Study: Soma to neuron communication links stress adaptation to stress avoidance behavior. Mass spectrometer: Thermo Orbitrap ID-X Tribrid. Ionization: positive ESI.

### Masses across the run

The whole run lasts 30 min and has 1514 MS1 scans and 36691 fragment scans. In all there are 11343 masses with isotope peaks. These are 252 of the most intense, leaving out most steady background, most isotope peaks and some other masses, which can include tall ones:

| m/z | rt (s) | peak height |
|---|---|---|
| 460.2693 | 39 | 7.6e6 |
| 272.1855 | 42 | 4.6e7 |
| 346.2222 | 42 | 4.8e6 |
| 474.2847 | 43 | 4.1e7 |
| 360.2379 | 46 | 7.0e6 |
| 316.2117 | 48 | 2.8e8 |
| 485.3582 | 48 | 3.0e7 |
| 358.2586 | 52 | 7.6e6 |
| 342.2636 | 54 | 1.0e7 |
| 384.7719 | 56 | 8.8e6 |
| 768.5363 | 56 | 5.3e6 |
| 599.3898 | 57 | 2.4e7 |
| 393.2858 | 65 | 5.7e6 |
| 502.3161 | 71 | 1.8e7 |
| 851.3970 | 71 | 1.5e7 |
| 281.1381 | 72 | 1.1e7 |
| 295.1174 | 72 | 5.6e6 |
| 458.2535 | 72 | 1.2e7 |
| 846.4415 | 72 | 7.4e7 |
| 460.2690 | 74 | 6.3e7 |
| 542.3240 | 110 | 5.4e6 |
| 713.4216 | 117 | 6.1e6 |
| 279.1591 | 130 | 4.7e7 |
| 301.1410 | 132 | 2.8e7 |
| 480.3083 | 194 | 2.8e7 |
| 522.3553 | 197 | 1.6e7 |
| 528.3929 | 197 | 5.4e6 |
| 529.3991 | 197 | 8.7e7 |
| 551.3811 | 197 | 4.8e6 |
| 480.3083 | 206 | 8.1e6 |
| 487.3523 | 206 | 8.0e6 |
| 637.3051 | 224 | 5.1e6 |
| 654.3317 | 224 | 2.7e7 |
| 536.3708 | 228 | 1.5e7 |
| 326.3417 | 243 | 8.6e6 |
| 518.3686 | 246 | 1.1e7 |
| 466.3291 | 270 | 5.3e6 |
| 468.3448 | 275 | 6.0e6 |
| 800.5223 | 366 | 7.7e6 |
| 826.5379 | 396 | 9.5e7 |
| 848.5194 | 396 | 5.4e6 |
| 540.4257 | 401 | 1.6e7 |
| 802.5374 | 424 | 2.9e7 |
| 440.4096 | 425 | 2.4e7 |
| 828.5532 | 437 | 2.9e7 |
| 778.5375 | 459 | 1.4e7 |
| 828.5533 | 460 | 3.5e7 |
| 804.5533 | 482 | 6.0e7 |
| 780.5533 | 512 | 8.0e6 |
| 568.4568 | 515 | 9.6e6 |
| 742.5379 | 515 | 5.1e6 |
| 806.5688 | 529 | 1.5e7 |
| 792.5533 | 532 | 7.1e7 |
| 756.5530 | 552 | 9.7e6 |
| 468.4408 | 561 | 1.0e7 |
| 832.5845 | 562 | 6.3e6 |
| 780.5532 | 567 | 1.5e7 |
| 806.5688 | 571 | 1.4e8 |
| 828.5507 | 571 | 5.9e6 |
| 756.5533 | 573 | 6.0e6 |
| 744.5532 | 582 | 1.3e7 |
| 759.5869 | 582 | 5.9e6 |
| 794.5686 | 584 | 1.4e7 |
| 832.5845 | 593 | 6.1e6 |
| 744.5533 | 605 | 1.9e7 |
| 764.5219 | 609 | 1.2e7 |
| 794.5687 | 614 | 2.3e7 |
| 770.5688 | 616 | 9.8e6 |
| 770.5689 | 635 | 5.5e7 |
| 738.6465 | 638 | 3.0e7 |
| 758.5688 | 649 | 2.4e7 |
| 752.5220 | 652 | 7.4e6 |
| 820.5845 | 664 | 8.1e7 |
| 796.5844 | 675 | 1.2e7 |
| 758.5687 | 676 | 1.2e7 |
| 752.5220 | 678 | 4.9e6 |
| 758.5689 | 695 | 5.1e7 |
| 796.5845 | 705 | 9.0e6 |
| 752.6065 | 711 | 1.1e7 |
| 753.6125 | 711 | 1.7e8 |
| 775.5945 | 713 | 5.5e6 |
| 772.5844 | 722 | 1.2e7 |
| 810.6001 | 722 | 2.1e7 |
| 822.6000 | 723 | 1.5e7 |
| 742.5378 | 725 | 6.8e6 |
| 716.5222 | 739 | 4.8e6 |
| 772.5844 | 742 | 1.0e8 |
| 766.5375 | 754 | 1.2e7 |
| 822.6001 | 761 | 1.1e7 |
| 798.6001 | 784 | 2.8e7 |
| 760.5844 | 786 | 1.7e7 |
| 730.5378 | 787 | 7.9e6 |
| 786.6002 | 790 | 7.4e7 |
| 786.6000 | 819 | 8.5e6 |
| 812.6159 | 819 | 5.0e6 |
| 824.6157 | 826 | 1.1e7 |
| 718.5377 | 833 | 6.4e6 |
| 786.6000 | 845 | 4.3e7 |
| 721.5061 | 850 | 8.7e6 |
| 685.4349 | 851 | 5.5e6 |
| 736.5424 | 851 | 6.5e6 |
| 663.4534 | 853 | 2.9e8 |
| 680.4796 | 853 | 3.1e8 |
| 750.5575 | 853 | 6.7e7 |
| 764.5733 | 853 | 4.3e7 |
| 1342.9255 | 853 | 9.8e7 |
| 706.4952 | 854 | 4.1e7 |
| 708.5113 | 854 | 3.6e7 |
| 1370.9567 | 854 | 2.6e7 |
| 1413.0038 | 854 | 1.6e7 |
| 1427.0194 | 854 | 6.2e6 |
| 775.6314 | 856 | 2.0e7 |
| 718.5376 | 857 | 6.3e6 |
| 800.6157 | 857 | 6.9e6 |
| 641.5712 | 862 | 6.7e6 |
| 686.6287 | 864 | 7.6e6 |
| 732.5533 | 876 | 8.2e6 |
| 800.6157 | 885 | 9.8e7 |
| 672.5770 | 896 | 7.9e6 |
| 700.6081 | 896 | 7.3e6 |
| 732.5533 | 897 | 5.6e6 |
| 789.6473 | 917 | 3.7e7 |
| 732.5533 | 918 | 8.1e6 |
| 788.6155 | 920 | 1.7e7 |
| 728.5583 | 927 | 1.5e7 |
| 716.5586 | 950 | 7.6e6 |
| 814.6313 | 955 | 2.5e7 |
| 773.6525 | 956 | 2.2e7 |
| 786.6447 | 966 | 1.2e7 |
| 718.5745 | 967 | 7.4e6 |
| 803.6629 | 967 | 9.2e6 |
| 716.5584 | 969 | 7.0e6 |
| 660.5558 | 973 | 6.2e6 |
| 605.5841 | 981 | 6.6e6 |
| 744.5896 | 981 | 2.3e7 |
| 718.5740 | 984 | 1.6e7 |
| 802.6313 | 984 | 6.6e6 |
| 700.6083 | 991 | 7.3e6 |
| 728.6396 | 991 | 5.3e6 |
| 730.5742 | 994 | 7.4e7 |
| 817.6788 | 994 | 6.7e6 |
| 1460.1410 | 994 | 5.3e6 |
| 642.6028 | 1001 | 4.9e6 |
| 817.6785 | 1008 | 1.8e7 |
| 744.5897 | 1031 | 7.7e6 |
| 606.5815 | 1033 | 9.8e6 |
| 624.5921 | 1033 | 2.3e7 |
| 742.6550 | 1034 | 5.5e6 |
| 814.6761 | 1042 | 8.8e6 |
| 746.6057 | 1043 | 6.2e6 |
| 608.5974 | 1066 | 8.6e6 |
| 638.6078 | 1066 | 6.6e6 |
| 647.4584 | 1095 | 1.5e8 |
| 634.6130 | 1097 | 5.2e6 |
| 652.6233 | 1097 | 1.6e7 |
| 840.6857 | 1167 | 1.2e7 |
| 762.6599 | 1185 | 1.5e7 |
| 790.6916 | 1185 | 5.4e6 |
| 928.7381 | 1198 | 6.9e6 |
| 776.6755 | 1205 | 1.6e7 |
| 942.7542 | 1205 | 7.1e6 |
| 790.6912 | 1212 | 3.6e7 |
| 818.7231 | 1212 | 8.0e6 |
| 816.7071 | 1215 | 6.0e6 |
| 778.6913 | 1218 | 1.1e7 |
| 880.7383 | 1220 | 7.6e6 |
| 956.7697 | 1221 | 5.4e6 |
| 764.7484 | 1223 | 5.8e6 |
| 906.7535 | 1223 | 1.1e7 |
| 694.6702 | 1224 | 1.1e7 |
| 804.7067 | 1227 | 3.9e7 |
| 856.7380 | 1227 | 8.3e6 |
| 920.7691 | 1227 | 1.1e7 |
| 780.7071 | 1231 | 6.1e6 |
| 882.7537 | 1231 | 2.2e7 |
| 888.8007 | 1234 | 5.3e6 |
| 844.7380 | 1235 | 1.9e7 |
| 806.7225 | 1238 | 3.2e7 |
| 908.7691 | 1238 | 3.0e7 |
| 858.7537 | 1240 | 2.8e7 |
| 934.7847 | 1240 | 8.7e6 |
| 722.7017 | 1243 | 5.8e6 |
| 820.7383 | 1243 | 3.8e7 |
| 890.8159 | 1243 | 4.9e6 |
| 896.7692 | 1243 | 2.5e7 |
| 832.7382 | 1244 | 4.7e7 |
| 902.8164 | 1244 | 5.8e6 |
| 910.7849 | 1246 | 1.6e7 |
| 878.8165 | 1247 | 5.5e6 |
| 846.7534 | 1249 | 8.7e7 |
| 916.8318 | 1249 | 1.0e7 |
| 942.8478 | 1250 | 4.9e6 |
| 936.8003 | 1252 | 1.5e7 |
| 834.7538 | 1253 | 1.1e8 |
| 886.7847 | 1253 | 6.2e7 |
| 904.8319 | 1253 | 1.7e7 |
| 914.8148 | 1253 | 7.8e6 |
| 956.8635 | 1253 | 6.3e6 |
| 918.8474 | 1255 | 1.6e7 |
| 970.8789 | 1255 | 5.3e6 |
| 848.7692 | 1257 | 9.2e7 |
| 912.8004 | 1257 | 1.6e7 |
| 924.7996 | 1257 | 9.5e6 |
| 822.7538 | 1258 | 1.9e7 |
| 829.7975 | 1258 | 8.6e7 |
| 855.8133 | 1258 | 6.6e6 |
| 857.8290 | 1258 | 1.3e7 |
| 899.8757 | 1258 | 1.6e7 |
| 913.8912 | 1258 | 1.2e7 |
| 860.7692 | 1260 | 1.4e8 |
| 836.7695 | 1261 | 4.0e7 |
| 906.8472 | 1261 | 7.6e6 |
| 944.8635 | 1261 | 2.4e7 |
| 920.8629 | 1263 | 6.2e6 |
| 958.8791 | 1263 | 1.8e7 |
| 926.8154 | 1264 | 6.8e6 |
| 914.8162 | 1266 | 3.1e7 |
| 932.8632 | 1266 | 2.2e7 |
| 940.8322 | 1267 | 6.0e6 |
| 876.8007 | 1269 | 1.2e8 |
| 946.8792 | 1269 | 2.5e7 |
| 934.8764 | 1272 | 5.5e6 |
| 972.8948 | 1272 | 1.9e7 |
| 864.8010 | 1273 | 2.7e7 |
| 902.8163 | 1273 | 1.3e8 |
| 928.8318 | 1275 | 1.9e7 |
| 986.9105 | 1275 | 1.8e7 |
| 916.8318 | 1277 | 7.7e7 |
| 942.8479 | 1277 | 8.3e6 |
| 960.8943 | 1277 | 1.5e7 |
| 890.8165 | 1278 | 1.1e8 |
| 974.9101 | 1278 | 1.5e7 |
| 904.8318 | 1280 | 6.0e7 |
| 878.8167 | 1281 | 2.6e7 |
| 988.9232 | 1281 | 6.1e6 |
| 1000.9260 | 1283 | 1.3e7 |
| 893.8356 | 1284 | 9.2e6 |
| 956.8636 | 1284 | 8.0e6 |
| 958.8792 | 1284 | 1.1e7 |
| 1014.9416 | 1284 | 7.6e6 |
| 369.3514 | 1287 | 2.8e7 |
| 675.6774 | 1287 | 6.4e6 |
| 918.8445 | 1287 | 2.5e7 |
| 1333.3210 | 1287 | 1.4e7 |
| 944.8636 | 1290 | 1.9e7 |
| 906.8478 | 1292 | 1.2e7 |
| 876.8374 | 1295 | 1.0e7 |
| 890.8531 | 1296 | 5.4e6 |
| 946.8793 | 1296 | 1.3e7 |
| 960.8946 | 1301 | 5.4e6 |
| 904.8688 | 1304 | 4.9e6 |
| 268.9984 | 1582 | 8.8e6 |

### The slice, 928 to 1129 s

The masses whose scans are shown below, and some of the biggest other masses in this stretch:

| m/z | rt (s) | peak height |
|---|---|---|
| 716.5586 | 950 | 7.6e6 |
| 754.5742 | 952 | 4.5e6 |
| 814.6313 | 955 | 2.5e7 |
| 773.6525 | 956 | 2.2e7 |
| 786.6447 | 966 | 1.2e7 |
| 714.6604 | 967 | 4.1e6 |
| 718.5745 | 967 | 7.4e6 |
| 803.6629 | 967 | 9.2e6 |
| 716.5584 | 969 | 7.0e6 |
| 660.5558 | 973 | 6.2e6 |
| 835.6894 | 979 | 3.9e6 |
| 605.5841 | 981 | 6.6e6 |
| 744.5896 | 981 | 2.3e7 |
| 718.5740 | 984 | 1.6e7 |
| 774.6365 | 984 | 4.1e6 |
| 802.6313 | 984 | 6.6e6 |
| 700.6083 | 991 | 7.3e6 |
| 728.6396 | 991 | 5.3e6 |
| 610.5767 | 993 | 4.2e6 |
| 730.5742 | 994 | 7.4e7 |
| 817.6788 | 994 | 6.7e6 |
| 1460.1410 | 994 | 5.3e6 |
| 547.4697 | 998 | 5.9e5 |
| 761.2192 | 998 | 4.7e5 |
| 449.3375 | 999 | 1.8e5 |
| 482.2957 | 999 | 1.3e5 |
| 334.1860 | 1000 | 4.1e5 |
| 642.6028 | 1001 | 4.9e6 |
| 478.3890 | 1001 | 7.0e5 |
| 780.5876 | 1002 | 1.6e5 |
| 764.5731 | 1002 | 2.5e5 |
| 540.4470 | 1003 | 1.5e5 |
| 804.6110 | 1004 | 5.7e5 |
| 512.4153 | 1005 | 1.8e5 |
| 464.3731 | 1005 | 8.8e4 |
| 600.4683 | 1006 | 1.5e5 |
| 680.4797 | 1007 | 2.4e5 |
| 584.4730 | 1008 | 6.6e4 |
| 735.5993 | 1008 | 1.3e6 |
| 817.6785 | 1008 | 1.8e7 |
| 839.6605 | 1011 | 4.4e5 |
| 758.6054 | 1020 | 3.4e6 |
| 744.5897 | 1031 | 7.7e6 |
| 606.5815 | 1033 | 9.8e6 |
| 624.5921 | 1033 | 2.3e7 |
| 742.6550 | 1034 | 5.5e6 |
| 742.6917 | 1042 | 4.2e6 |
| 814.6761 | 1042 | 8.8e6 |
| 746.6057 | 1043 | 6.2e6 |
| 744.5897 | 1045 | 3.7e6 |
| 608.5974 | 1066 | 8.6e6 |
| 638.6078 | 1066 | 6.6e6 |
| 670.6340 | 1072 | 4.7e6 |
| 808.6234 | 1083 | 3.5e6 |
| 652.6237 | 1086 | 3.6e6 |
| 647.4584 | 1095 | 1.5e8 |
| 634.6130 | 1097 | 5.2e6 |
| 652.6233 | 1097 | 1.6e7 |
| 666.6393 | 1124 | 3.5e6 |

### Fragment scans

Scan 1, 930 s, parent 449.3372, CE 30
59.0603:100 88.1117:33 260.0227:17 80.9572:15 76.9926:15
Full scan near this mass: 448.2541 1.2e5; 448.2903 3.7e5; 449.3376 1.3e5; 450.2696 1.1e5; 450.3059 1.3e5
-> Low-mass fragments fit 88.1117 C5H14N+, 59.0603 C2H7N2+. Ranked ion formulas (unconfirmed): C26H45N2O4+ 0.37. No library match. The spectrum may be mixed.

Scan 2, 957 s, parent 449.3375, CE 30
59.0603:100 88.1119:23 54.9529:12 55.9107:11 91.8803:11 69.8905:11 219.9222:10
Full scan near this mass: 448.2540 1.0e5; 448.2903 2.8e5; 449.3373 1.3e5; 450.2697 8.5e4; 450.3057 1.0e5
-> Tentative composition C26H45N2O4+. This scan alone may not settle the call. (p = 0.89).
Assigned peaks: 88.1119 C5H14N+; 59.0603 C2H7N2+

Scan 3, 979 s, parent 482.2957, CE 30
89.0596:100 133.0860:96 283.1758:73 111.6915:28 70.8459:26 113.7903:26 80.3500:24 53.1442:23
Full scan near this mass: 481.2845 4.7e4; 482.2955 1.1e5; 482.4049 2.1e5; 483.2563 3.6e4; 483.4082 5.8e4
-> Composition C22H44NO10+; not identified further. The spectrum may be mixed.

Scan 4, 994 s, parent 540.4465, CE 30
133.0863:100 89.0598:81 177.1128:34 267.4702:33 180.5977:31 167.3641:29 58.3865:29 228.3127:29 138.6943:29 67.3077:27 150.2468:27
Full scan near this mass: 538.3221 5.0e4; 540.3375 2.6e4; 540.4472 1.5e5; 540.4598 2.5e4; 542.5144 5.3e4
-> [M+NH4]+ of C28H58O8; a weak lead is CCCCCCCCCCCCCCOCCOCCOCCOCCOCCOCCOCCO or something close to it. Much of the strong signal is not assigned to this ion.

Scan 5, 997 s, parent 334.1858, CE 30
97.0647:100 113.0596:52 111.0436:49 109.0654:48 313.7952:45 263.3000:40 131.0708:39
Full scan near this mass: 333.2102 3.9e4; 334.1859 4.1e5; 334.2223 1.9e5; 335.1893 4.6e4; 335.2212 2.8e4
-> C15H28NO7+; most likely C15H24O7 as [M+NH4]+. No structure assigned. This scan alone may not settle the call. (p = 0.75).
Assigned peaks: 131.0708 C6H11O3+; 113.0596 C6H9O2+; 111.0436 C6H7O2+; 109.0654 C7H9O+; 97.0647 C6H9O+

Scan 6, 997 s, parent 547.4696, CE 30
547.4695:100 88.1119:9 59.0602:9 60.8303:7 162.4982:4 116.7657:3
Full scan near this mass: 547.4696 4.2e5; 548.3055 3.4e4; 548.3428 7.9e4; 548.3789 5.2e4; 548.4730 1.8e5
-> Tentative composition C33H64NaO4+. This ion alone may not settle the call.

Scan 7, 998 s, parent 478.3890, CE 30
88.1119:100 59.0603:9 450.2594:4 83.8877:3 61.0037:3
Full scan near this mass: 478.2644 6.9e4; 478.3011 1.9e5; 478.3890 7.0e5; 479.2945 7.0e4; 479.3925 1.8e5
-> Tentative composition C29H52NO4+. (p = 0.76). Class: Steroids and steroid derivatives.
Assigned peaks: 88.1119 C5H14N+

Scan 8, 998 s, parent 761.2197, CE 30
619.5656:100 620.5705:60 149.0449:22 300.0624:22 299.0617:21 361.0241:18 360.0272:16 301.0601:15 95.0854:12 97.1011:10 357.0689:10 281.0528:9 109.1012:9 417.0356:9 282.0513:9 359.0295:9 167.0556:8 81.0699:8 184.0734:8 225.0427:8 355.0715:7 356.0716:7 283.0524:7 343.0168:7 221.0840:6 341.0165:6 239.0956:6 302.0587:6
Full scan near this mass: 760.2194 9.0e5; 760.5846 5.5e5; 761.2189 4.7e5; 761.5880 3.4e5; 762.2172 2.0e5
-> Low-mass fragments fit 167.0556 C6H7N4O2+, 109.1012 C8H13+, 97.1011 C7H13+, 95.0854 C7H11+, 81.0699 C6H9+. No formula scored well. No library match. The spectrum may be mixed.

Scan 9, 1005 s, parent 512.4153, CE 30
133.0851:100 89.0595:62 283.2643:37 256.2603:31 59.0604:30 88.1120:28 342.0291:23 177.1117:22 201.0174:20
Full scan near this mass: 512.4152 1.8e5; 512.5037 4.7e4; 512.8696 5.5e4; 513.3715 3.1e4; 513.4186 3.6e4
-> Tentative composition C26H58NO8+. (p = 0.89).
Assigned peaks: 177.1117 C8H17O4+; 133.0851 C6H13O3+; 89.0595 C4H9O2+

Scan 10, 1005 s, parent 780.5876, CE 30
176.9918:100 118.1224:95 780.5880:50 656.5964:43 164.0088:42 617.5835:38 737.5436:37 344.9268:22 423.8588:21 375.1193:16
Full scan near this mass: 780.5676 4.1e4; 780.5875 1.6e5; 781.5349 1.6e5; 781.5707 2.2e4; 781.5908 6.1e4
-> Tentatively the lipid PE O-38:2 (C43H84NO7P, [M+Na]+). This ion alone may not settle the call. (p = 0.57).
Assigned peaks: 780.5880 C43H84NNaO7P+ (precursor); 737.5436 C41H79NaO7P+ (loss of C2H5N); 617.5835 C39H78NaO3+; 176.9918 C3H7NaO5P+; 164.0088 C2H8NNaO4P+; 118.1224 C6H16NO+

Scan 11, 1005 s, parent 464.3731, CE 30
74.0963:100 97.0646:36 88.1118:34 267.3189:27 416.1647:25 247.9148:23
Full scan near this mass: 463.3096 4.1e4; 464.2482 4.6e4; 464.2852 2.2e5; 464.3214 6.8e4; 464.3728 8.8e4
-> Tentative composition C28H50NO4+. (p = 0.78) The spectrum may be mixed.
Assigned peaks: 97.0646 C6H9O+; 88.1118 C5H14N+; 74.0963 C4H12N+

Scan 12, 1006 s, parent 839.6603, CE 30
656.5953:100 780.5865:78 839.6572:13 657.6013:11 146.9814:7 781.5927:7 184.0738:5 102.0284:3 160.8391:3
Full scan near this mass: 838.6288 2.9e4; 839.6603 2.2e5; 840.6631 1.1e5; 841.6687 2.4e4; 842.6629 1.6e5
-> Likely the lipid SM 41:1;O3 (C46H93N2O7P, [M+Na]+). (p = 0.78).
Assigned peaks: 839.6572 C46H93N2NaO7P+ (precursor); 780.5865 C43H84NNaO7P+ (loss of C3H9N); 146.9814 C2H5NaO4P+

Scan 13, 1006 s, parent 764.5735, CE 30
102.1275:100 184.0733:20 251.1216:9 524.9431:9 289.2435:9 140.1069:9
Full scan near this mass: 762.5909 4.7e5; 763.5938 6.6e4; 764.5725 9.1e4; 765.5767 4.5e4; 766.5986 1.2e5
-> Low-mass fragments fit 140.1069 C8H14NO+, 102.1275 C6H16N+. No formula scored well. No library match.

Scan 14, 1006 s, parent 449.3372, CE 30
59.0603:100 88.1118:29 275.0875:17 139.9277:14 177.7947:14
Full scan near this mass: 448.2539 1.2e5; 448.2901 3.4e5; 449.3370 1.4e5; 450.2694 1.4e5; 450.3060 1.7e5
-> Tentative composition C26H45N2O4+. This scan alone may not settle the call. (p = 0.89) The spectrum may be mixed.
Assigned peaks: 88.1118 C5H14N+; 59.0603 C2H7N2+

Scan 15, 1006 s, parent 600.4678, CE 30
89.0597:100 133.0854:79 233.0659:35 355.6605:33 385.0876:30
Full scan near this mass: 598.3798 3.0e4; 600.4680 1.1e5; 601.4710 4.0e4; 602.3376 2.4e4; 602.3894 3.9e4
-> [M+NH4]+ of C30H62O10; a weak lead is Polidocanol, CCCCCCCCCCCCOCCOCCOCCOCCOCCOCCOCCOCCOCCO or something close to it. (p = 0.67). Class: Organooxygen compounds.
Assigned peaks: 233.0659 C9H13O7+; 133.0854 C6H13O3+; 89.0597 C4H9O2+
Candidates for C30H62O10 [M+NH4]+, with the chance of each: Polidocanol, CCCCCCCCCCCCOCCOCCOCCOCCOCCOCCOCCOCCOCCO, p=32%; CCCCCCOCCOCCOCCOCCOCCOCCOCCOCCOCCOCCCCCC, p=8%; CCCCCCCOCCOCCOCCOCCOCCOCCOCCOCCOCCOCCCCC, p=6%; something else, p=54%

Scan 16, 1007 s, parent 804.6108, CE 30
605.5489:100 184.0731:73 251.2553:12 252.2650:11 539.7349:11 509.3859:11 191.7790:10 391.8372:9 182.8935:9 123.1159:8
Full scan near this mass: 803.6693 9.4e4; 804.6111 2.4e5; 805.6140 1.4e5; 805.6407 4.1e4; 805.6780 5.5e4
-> Tentative composition C44H87NO9P+. This scan alone may not settle the call. (p = 0.83).
Assigned peaks: 605.5489 C39H73O4+; 184.0731 C5H15NO4P+; 123.1159 C9H15+

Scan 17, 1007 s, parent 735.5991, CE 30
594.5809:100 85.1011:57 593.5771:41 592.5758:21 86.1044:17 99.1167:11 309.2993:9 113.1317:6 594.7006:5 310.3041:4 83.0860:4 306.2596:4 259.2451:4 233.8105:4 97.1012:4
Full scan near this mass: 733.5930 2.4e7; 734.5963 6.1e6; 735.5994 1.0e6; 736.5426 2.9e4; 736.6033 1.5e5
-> Tentative composition C40H84N2O7P+. This ion alone may not settle the call. (p = 0.67).
Assigned peaks: 594.5809 C38H76NO3+; 113.1317 C8H17+; 99.1167 C7H15+; 85.1011 C6H13+; 83.0860 C6H11+

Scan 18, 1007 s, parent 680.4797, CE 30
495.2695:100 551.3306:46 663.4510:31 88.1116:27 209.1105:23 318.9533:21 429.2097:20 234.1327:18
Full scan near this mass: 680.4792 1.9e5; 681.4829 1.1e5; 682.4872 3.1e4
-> Tentative composition C42H67NO4P+.

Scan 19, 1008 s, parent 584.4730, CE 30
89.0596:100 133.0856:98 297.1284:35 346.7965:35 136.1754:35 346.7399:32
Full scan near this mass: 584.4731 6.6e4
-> Tentative composition C30H66NO9+. (p = 0.70).
Assigned peaks: 133.0856 C6H13O3+; 89.0596 C4H9O2+
Candidates for C30H62O9 [M+NH4]+, with the chance of each: CCCCCCCCCCCCCCOCCOCCOCCOCCOCCOCCOCCOCCO, p=39%; CCCCCCCCOCCOCCOCCOCCOCCOCCOCCOCCOCCCCCC, p=3%; CCCCCCCOCCOCCOCCOCCOCCOCCOCCOCCOCCCCCCC, p=3%; something else, p=55%

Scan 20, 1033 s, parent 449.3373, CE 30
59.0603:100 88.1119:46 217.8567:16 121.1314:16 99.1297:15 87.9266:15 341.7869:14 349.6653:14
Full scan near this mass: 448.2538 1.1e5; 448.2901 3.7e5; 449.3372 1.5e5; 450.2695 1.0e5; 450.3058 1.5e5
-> Low-mass fragments fit 88.1119 C5H14N+, 59.0603 C2H7N2+. Ranked ion formulas (unconfirmed): C26H45N2O4+ 0.42. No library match.

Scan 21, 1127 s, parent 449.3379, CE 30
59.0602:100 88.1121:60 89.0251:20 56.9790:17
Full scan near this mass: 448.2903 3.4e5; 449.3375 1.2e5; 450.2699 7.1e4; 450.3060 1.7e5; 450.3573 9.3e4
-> Tentative composition C26H45N2O4+. This scan alone may not settle the call. (p = 0.83).
Assigned peaks: 88.1121 C5H14N+; 59.0602 C2H7N2+

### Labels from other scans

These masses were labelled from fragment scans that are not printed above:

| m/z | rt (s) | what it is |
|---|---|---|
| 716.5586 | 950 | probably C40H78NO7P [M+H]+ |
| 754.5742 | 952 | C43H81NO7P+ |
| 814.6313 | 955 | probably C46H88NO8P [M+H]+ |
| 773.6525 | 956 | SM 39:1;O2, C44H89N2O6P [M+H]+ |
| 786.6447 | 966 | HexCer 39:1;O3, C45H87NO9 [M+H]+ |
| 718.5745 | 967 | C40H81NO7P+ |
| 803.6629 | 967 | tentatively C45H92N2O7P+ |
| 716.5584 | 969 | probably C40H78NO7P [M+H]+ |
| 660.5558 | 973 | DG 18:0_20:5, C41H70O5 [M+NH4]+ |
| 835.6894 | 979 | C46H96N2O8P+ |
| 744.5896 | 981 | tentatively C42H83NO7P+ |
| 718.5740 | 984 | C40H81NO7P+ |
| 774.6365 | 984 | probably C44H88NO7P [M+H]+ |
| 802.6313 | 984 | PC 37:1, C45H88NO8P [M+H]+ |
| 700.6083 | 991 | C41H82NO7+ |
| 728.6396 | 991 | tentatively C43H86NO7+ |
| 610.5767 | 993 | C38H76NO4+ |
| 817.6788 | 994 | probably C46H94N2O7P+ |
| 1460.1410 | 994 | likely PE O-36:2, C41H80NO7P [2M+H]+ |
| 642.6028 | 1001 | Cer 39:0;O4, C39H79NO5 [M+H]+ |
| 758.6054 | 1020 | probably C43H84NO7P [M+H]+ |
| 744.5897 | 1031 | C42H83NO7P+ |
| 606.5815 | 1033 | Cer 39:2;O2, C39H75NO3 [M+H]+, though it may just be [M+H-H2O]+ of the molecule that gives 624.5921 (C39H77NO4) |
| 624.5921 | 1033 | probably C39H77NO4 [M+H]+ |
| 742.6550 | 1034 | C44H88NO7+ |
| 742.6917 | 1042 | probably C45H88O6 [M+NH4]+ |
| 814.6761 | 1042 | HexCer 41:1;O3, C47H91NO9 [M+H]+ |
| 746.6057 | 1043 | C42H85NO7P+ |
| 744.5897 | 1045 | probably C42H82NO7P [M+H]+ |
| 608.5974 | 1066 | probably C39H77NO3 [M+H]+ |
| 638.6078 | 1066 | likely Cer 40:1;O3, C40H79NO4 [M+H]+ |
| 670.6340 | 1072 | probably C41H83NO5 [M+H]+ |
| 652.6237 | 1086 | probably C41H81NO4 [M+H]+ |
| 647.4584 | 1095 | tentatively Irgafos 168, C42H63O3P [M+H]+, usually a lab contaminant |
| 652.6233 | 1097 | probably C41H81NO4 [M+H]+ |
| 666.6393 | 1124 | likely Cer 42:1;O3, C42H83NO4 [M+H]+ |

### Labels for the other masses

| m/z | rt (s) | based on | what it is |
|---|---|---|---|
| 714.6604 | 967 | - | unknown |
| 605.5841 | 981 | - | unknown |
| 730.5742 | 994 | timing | probably [M+H]+ of the molecule that gives 1460.1410 (likely PE O-36:2) |
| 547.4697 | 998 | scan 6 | tentatively C33H64NaO4+ |
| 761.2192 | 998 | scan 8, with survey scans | probably an isotope peak of 758.2213 |
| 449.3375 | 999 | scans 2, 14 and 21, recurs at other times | tentatively C26H45N2O4+ (perhaps background, or a peak's tail) |
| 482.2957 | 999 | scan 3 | probably C22H44NO10+ (the spectrum may be mixed) |
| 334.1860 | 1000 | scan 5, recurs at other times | probably C15H24O7 [M+NH4]+ (perhaps background, or a peak's tail) |
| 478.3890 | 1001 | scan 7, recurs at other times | tentatively C29H52NO4+ (perhaps background, or a peak's tail) |
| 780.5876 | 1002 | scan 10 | tentatively PE O-38:2, C43H84NO7P [M+Na]+ |
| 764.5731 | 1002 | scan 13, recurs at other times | unknown (perhaps background, or a peak's tail) |
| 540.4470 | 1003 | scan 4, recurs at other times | tentatively CCCCCCCCCCCCCCOCCOCCOCCOCCOCCOCCOCCO or an isomer, C28H58O8 [M+NH4]+ (the spectrum may be mixed), usually a lab contaminant (perhaps background, or a peak's tail) |
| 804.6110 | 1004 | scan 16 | tentatively C44H87NO9P+ |
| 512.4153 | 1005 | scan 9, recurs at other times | tentatively C26H58NO8+ (perhaps background, or a peak's tail) |
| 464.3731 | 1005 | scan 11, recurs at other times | tentatively C28H50NO4+ (the spectrum may be mixed) (perhaps background, or a peak's tail) |
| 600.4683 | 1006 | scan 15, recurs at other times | tentatively Polidocanol or an isomer, C30H62O10 [M+NH4]+, usually a lab contaminant (perhaps background, or a peak's tail) |
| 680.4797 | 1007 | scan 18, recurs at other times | tentatively C42H67NO4P+ (perhaps background, or a peak's tail) |
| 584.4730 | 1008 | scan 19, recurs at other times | tentatively C30H66NO9+ (perhaps background, or a peak's tail) |
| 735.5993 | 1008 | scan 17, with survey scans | probably an isotope peak of 732.5898, and not the ion that its scan alone suggests |
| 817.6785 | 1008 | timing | probably [M+H]+ of the molecule that gives 839.6605 (likely SM 41:1;O3) |
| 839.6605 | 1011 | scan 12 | likely SM 41:1;O3, C46H93N2O7P [M+Na]+ |
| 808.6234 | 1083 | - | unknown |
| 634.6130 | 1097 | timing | probably [M+H-H2O]+ of the molecule that gives 652.6233 (C41H81NO4) |

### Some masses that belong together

- At 994 s, 2 masses probably come from one molecule, likely PE O-36:2 (C41H80NO7P): 1460.1410 [2M+H]+ and 730.5742 [M+H]+.
- At 1011 s, 2 masses probably come from one molecule, likely SM 41:1;O3 (C46H93N2O7P): 839.6605 [M+Na]+ and 817.6785 [M+H]+.
- At 1097 s, 2 masses probably come from one molecule, C41H81NO4: 652.6233 [M+H]+ and 634.6130 [M+H-H2O]+.